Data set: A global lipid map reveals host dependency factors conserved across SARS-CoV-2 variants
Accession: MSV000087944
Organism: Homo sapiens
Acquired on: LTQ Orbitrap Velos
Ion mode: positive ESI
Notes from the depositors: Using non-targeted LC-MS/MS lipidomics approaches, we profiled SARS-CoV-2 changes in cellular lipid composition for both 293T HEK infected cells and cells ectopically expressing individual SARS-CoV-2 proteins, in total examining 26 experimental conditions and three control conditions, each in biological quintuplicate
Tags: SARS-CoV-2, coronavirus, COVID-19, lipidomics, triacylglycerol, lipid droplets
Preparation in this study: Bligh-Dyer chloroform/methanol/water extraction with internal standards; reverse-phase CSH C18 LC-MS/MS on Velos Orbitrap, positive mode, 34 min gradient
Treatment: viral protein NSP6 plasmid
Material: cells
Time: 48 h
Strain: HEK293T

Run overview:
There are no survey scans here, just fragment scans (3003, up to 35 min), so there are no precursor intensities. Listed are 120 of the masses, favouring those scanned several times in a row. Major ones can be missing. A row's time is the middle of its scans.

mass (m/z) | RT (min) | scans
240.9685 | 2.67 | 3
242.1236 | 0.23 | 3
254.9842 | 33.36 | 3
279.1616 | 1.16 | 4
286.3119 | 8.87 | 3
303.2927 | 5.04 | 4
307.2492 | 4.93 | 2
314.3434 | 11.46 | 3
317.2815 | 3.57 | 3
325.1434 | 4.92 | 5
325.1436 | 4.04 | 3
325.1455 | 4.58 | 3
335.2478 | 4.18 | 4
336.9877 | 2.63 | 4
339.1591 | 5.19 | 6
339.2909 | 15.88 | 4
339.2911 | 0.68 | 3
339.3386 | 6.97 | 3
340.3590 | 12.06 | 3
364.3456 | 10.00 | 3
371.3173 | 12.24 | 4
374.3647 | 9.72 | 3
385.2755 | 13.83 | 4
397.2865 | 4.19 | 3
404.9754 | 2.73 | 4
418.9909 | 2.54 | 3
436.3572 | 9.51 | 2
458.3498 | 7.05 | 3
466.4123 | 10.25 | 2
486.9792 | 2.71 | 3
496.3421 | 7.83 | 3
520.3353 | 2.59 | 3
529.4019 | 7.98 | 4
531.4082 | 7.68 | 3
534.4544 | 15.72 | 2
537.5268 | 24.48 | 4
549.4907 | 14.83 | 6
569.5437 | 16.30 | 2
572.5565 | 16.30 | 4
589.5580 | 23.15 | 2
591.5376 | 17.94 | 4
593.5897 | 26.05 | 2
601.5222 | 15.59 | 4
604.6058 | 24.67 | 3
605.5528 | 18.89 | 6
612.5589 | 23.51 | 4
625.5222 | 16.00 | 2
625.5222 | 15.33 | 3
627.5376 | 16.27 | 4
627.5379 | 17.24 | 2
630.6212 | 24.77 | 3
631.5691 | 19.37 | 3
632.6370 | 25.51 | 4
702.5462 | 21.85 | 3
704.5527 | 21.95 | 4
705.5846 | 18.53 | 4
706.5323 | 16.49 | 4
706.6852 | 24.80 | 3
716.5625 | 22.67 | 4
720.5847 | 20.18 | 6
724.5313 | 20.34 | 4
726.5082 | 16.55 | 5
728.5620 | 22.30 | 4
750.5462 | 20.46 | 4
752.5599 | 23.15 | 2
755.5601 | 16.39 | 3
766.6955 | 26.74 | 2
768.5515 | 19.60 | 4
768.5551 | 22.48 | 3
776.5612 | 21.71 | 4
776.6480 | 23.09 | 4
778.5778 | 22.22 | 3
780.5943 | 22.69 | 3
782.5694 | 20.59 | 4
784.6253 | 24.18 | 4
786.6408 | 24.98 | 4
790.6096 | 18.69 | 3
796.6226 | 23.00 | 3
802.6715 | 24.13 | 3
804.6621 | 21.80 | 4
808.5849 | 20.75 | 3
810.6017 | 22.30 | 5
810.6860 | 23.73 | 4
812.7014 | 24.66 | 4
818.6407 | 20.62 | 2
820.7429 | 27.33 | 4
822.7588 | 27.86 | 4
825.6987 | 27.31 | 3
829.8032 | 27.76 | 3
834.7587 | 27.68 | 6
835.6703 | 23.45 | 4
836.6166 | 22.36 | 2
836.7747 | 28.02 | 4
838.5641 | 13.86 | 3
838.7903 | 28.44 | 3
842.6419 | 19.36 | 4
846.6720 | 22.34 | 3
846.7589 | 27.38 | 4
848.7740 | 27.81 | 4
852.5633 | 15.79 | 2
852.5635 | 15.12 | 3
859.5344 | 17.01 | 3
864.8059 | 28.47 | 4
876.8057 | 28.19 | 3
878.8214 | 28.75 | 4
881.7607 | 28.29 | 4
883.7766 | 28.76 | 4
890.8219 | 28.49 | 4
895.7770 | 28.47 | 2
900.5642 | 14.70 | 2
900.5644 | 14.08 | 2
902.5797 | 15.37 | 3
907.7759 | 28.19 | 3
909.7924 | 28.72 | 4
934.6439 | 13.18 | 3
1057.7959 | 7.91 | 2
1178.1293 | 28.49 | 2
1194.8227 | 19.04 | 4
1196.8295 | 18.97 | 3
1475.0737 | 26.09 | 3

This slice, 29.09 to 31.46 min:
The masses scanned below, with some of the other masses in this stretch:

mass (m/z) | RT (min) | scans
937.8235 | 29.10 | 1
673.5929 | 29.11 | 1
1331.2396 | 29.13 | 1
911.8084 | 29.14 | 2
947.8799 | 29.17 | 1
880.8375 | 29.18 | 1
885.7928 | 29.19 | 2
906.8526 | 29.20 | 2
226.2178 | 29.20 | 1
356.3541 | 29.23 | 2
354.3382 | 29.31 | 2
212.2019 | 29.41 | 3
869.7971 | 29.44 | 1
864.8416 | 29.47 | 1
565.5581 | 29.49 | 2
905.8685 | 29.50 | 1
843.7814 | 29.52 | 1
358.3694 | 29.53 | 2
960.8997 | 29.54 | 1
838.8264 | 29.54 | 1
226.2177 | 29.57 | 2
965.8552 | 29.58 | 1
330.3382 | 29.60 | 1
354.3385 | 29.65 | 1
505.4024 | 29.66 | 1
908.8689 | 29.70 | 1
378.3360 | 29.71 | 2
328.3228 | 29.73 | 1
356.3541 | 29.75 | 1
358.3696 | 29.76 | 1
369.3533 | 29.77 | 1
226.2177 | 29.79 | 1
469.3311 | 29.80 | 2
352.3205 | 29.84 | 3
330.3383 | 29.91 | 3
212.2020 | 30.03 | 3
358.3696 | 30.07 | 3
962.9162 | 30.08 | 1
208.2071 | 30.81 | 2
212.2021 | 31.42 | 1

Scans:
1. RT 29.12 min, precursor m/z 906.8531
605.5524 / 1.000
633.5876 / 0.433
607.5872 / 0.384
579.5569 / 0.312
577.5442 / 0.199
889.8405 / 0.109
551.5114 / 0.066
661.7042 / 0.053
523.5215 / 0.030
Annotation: C57H112NO6+; most likely C57H108O6 as [M+NH4]+. No structure assigned. (p = 0.91) Class: Glycerolipids.

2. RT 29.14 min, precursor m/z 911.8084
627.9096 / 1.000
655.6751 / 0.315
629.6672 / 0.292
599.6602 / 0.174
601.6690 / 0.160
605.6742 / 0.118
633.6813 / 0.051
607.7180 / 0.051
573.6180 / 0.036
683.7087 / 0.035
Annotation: Comes out with scan 1, and the two masses fit one molecule, C57H108O6, as [M+NH4]+ there and [M+Na]+ here. So this ion is probably C57H108NaO6+.

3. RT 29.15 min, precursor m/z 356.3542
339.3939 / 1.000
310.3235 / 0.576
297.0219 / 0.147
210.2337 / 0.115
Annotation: Composition C22H46NO2+; not identified further. Much of the strong signal is not assigned to this ion.

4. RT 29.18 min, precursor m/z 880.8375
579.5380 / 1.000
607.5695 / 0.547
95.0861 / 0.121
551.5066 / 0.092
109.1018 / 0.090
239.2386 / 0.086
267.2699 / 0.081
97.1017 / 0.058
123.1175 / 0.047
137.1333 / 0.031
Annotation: Level 3: TG 52:0 | C55H106O6 | [M+NH4]+. Only the total of carbons and double bonds is known.

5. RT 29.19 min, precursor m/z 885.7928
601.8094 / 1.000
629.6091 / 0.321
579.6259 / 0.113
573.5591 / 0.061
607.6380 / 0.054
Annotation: Appears at about the same time as scan 4, and together they fit one molecule, C55H106O6, as [M+NH4]+ there and [M+Na]+ here. So this ion is probably C55H106NaO6+.

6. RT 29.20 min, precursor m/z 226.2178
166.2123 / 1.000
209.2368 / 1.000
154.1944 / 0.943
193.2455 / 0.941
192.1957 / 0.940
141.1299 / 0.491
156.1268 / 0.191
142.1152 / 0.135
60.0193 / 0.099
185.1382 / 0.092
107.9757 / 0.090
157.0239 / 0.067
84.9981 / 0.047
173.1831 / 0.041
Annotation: Best ion formula, uncertain: C14H28NO+. This scan alone may not settle the call. Much of the strong signal is not assigned to this ion.

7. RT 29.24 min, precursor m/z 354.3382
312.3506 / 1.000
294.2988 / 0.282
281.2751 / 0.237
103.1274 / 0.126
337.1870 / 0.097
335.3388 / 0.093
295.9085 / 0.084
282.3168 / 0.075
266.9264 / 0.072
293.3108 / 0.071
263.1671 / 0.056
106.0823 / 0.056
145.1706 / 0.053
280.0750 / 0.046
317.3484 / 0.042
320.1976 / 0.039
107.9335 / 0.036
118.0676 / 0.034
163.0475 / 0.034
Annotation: Best ion formula, uncertain: C22H44NO2+. Much of the strong signal is not assigned to this ion.

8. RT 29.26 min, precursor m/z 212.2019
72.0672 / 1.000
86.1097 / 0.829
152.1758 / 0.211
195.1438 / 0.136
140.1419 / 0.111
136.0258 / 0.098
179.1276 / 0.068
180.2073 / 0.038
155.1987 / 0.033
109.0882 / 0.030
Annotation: Best ion formula, uncertain: C13H26NO+. Much of the strong signal is not assigned to this ion.

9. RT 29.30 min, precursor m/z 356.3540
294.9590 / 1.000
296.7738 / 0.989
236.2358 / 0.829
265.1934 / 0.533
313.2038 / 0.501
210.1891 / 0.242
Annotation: Composition C22H46NO2+; not identified further. Much of the strong signal is not assigned to this ion.

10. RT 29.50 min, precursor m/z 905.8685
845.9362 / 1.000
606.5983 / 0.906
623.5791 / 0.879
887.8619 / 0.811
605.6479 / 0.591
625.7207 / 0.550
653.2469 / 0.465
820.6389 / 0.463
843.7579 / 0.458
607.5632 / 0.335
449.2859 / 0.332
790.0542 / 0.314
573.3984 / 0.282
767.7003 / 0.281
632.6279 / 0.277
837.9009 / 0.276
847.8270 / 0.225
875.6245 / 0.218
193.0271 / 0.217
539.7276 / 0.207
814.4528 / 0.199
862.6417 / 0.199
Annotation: Best ion formula, uncertain: C57H113N2O5+. Another ion of the same compound would help confirm this.

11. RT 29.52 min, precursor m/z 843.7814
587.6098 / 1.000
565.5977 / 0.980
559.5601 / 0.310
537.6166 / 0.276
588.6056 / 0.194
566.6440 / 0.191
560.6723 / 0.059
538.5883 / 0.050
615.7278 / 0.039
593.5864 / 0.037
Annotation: Best ion formula, uncertain: C53H104NaO5+. Another ion of the same compound would help confirm this.

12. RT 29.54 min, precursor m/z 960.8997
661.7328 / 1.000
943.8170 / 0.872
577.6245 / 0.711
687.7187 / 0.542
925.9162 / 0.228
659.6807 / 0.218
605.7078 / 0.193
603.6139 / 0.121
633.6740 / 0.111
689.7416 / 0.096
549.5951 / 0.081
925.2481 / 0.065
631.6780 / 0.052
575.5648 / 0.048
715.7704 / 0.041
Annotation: Best ion formula, uncertain: C61H118NO6+.

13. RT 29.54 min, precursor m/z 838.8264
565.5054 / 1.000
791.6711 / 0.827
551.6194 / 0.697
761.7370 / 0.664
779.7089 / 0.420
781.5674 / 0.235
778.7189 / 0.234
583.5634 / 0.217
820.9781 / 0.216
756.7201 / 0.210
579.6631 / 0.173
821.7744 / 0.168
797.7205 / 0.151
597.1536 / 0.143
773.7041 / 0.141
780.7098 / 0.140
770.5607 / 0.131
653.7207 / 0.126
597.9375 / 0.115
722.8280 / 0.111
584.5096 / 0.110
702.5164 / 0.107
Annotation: Best ion formula, uncertain: C53H108NO5+. This scan alone may not settle the call.

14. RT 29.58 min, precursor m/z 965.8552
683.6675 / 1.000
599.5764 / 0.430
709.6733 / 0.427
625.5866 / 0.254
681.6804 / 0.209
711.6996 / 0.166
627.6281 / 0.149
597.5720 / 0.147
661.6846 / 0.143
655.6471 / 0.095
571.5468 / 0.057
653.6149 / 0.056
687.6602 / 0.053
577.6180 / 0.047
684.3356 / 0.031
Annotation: Best ion formula, uncertain: C61H114NaO6+. This scan alone may not settle the call.

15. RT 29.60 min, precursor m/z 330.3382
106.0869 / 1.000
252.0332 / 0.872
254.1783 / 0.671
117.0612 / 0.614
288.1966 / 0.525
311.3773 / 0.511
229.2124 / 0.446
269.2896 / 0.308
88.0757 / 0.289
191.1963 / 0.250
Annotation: Composition C20H44NO2+; not identified further. Much of the strong signal is not assigned to this ion.

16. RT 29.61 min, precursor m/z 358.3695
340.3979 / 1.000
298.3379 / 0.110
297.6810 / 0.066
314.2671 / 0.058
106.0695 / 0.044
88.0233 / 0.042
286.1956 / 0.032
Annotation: Best ion formula, uncertain: C22H48NO2+.

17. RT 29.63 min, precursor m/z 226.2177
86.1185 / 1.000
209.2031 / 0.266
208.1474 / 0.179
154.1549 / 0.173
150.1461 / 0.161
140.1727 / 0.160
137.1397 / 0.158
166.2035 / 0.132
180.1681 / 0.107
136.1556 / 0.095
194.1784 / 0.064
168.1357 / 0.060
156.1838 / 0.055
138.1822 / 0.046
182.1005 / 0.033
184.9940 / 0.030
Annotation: Best ion formula, uncertain: C14H28NO+. This scan alone may not settle the call. Much of the strong signal is not assigned to this ion.

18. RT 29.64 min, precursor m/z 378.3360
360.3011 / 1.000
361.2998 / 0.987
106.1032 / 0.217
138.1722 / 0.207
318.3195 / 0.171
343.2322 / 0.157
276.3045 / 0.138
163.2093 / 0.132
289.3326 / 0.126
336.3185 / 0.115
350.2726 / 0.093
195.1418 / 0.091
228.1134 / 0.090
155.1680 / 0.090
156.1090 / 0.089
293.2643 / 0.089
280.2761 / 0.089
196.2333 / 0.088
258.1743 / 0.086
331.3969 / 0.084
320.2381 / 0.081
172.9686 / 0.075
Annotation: Best ion formula, uncertain: C22H45NNaO2+. Another ion of the same compound would help confirm this. Much of the strong signal is not assigned to this ion.

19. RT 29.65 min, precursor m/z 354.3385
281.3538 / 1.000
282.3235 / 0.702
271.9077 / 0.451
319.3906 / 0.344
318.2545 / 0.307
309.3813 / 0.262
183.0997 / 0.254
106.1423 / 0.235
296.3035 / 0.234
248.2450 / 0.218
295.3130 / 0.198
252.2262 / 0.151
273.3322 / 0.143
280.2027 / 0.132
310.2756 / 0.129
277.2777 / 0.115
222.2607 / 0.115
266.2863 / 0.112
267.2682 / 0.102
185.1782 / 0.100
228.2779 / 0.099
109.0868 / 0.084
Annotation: Best ion formula, uncertain: C22H44NO2+. Much of the strong signal is not assigned to this ion.

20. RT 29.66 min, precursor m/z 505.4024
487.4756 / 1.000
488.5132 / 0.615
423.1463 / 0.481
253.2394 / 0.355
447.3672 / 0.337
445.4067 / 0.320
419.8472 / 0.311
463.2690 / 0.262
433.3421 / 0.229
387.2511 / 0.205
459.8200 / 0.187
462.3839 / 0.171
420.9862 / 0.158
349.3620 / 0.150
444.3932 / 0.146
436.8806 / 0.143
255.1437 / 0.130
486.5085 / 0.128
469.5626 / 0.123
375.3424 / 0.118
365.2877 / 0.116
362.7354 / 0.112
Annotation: Best ion formula, uncertain: C30H53N2O4+. This scan alone may not settle the call. Much of the strong signal is not assigned to this ion.

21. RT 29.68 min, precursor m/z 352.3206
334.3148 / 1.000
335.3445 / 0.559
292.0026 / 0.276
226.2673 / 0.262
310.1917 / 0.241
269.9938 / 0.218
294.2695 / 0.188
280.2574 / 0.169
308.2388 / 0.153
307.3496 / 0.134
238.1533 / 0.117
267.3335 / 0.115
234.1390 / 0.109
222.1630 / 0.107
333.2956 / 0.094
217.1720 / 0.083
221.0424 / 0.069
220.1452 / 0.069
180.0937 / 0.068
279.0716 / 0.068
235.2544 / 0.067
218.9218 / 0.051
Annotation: Best ion formula, uncertain: C20H43NNaO2+. Another ion of the same compound would help confirm this. Much of the strong signal is not assigned to this ion.

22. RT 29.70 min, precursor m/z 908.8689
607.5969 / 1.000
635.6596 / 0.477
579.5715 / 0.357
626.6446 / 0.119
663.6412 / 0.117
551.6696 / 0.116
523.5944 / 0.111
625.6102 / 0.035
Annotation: Composition C57H114NO6+; not identified further. This scan alone may not settle the call.

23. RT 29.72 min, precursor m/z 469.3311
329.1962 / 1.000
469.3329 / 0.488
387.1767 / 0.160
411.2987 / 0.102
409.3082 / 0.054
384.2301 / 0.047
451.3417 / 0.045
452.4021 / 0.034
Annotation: Best ion formula, uncertain: C28H46NaO4+. This scan alone may not settle the call. Much of the strong signal is not assigned to this ion.

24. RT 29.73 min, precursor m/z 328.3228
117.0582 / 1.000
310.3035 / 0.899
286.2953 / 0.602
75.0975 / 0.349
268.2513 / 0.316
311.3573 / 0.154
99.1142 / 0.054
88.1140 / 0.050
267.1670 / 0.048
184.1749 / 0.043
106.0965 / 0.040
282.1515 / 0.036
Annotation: Best ion formula, uncertain: C20H42NO2+. Much of the strong signal is not assigned to this ion.

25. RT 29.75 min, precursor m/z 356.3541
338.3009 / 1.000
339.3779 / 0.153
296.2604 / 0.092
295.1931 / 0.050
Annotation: Composition C22H46NO2+; not identified further. Much of the strong signal is not assigned to this ion.

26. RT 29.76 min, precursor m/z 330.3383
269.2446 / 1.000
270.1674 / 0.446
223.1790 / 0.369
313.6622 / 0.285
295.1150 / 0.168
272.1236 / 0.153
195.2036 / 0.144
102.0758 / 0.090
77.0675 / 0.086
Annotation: Best ion formula, uncertain: C20H44NO2+. Much of the strong signal is not assigned to this ion.

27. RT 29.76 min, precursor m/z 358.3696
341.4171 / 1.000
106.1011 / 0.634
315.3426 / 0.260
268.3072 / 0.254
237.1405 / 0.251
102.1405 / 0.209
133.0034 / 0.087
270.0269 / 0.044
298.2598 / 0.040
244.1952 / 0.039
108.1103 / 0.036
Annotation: Best ion formula, uncertain: C22H48NO2+. Much of the strong signal is not assigned to this ion.

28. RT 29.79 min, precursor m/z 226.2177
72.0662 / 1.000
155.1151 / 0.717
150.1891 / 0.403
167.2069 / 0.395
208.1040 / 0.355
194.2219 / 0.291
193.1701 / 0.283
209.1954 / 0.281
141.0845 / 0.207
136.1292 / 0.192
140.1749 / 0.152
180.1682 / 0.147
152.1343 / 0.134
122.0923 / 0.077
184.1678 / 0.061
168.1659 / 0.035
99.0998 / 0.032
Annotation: Best ion formula, uncertain: C14H28NO+. This scan alone may not settle the call. Much of the strong signal is not assigned to this ion.

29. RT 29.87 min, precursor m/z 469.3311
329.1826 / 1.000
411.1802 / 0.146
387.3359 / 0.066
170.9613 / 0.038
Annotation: Best ion formula, uncertain: C28H46NaO4+. This scan alone may not settle the call. Much of the strong signal is not assigned to this ion.

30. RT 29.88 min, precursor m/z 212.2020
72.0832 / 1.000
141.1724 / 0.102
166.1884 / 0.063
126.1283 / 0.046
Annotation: Best ion formula, uncertain: C13H26NO+. Much of the strong signal is not assigned to this ion.

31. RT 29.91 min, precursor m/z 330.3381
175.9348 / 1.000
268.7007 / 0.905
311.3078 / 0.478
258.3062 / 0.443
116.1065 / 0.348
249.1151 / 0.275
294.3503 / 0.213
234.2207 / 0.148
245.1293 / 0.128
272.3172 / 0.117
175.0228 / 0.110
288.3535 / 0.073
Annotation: Best ion formula, uncertain: C20H44NO2+. Much of the strong signal is not assigned to this ion.

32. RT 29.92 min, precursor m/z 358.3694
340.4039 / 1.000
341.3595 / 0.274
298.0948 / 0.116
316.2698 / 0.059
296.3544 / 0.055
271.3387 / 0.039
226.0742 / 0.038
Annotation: Best ion formula, uncertain: C22H48NO2+. Much of the strong signal is not assigned to this ion.

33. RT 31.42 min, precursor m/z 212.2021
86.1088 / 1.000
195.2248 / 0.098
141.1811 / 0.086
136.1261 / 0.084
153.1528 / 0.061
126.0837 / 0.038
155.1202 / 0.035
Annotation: Composition C13H26NO+; not identified further. (p = 0.92)

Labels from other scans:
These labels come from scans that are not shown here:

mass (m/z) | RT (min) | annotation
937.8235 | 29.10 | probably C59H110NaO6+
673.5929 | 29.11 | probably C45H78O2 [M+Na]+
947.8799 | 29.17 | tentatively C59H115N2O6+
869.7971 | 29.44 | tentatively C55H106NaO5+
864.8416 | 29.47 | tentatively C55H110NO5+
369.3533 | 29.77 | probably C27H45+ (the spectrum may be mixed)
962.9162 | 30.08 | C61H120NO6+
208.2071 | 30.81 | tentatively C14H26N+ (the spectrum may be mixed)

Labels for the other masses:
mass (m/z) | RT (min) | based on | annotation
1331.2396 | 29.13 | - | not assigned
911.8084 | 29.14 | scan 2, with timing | probably [M+Na]+ of the molecule that gives 906.8526 (C57H108O6)
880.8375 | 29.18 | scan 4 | TG 52:0, C55H106O6 [M+NH4]+
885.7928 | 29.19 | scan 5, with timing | probably [M+Na]+ of the molecule that gives 880.8375 (TG 52:0)
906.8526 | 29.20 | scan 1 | probably C57H108O6 [M+NH4]+
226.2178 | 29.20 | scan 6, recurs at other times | tentatively C14H28NO+ (the spectrum may be mixed) (perhaps background, or a peak's tail)
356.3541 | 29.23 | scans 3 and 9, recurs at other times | probably C22H46NO2+ (the spectrum may be mixed) (perhaps background, or a peak's tail)
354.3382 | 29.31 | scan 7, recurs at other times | tentatively C22H44NO2+ (the spectrum may be mixed) (perhaps background, or a peak's tail)
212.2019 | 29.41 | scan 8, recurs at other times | tentatively C13H26NO+ (the spectrum may be mixed) (perhaps background, or a peak's tail)
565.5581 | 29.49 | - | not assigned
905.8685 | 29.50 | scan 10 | tentatively C57H113N2O5+
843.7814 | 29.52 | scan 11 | tentatively C53H104NaO5+
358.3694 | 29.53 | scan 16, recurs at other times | tentatively C22H48NO2+ (perhaps background, or a peak's tail)
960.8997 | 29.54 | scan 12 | tentatively C61H118NO6+
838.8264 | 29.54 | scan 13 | tentatively C53H108NO5+
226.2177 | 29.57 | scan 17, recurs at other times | tentatively C14H28NO+ (the spectrum may be mixed) (perhaps background, or a peak's tail)
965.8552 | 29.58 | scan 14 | tentatively C61H114NaO6+
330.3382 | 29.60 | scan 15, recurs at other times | probably C20H44NO2+ (the spectrum may be mixed) (perhaps background, or a peak's tail)
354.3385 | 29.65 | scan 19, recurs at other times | tentatively C22H44NO2+ (the spectrum may be mixed) (perhaps background, or a peak's tail)
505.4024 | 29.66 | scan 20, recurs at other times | tentatively C30H53N2O4+ (the spectrum may be mixed) (perhaps background, or a peak's tail)
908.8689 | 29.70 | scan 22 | probably C57H114NO6+
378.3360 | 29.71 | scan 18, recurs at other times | tentatively C22H45NNaO2+ (the spectrum may be mixed) (perhaps background, or a peak's tail)
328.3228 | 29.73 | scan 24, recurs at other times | tentatively C20H42NO2+ (the spectrum may be mixed) (perhaps background, or a peak's tail)
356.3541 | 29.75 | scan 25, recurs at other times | probably C22H46NO2+ (the spectrum may be mixed) (perhaps background, or a peak's tail)
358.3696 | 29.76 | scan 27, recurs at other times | tentatively C22H48NO2+ (the spectrum may be mixed) (perhaps background, or a peak's tail)
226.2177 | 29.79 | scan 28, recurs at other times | tentatively C14H28NO+ (the spectrum may be mixed) (perhaps background, or a peak's tail)
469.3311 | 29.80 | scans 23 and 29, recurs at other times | tentatively C28H46NaO4+ (the spectrum may be mixed) (perhaps background, or a peak's tail)
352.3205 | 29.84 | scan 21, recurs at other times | tentatively C20H43NNaO2+ (the spectrum may be mixed) (perhaps background, or a peak's tail)
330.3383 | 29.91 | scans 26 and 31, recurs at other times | tentatively C20H44NO2+ (the spectrum may be mixed) (perhaps background, or a peak's tail)
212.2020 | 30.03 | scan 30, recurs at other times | tentatively C13H26NO+ (the spectrum may be mixed) (perhaps background, or a peak's tail)
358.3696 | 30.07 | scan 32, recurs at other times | tentatively C22H48NO2+ (the spectrum may be mixed) (perhaps background, or a peak's tail)
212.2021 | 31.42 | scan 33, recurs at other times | C13H26NO+ (perhaps background, or a peak's tail)

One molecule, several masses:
- At 29.18 min, 2 masses probably come from one molecule, TG 52:0 (C55H106O6): 880.8375 [M+NH4]+ and 885.7928 [M+Na]+.
- At 29.20 min, 2 masses probably come from one molecule, C57H108O6: 906.8526 [M+NH4]+ and 911.8084 [M+Na]+.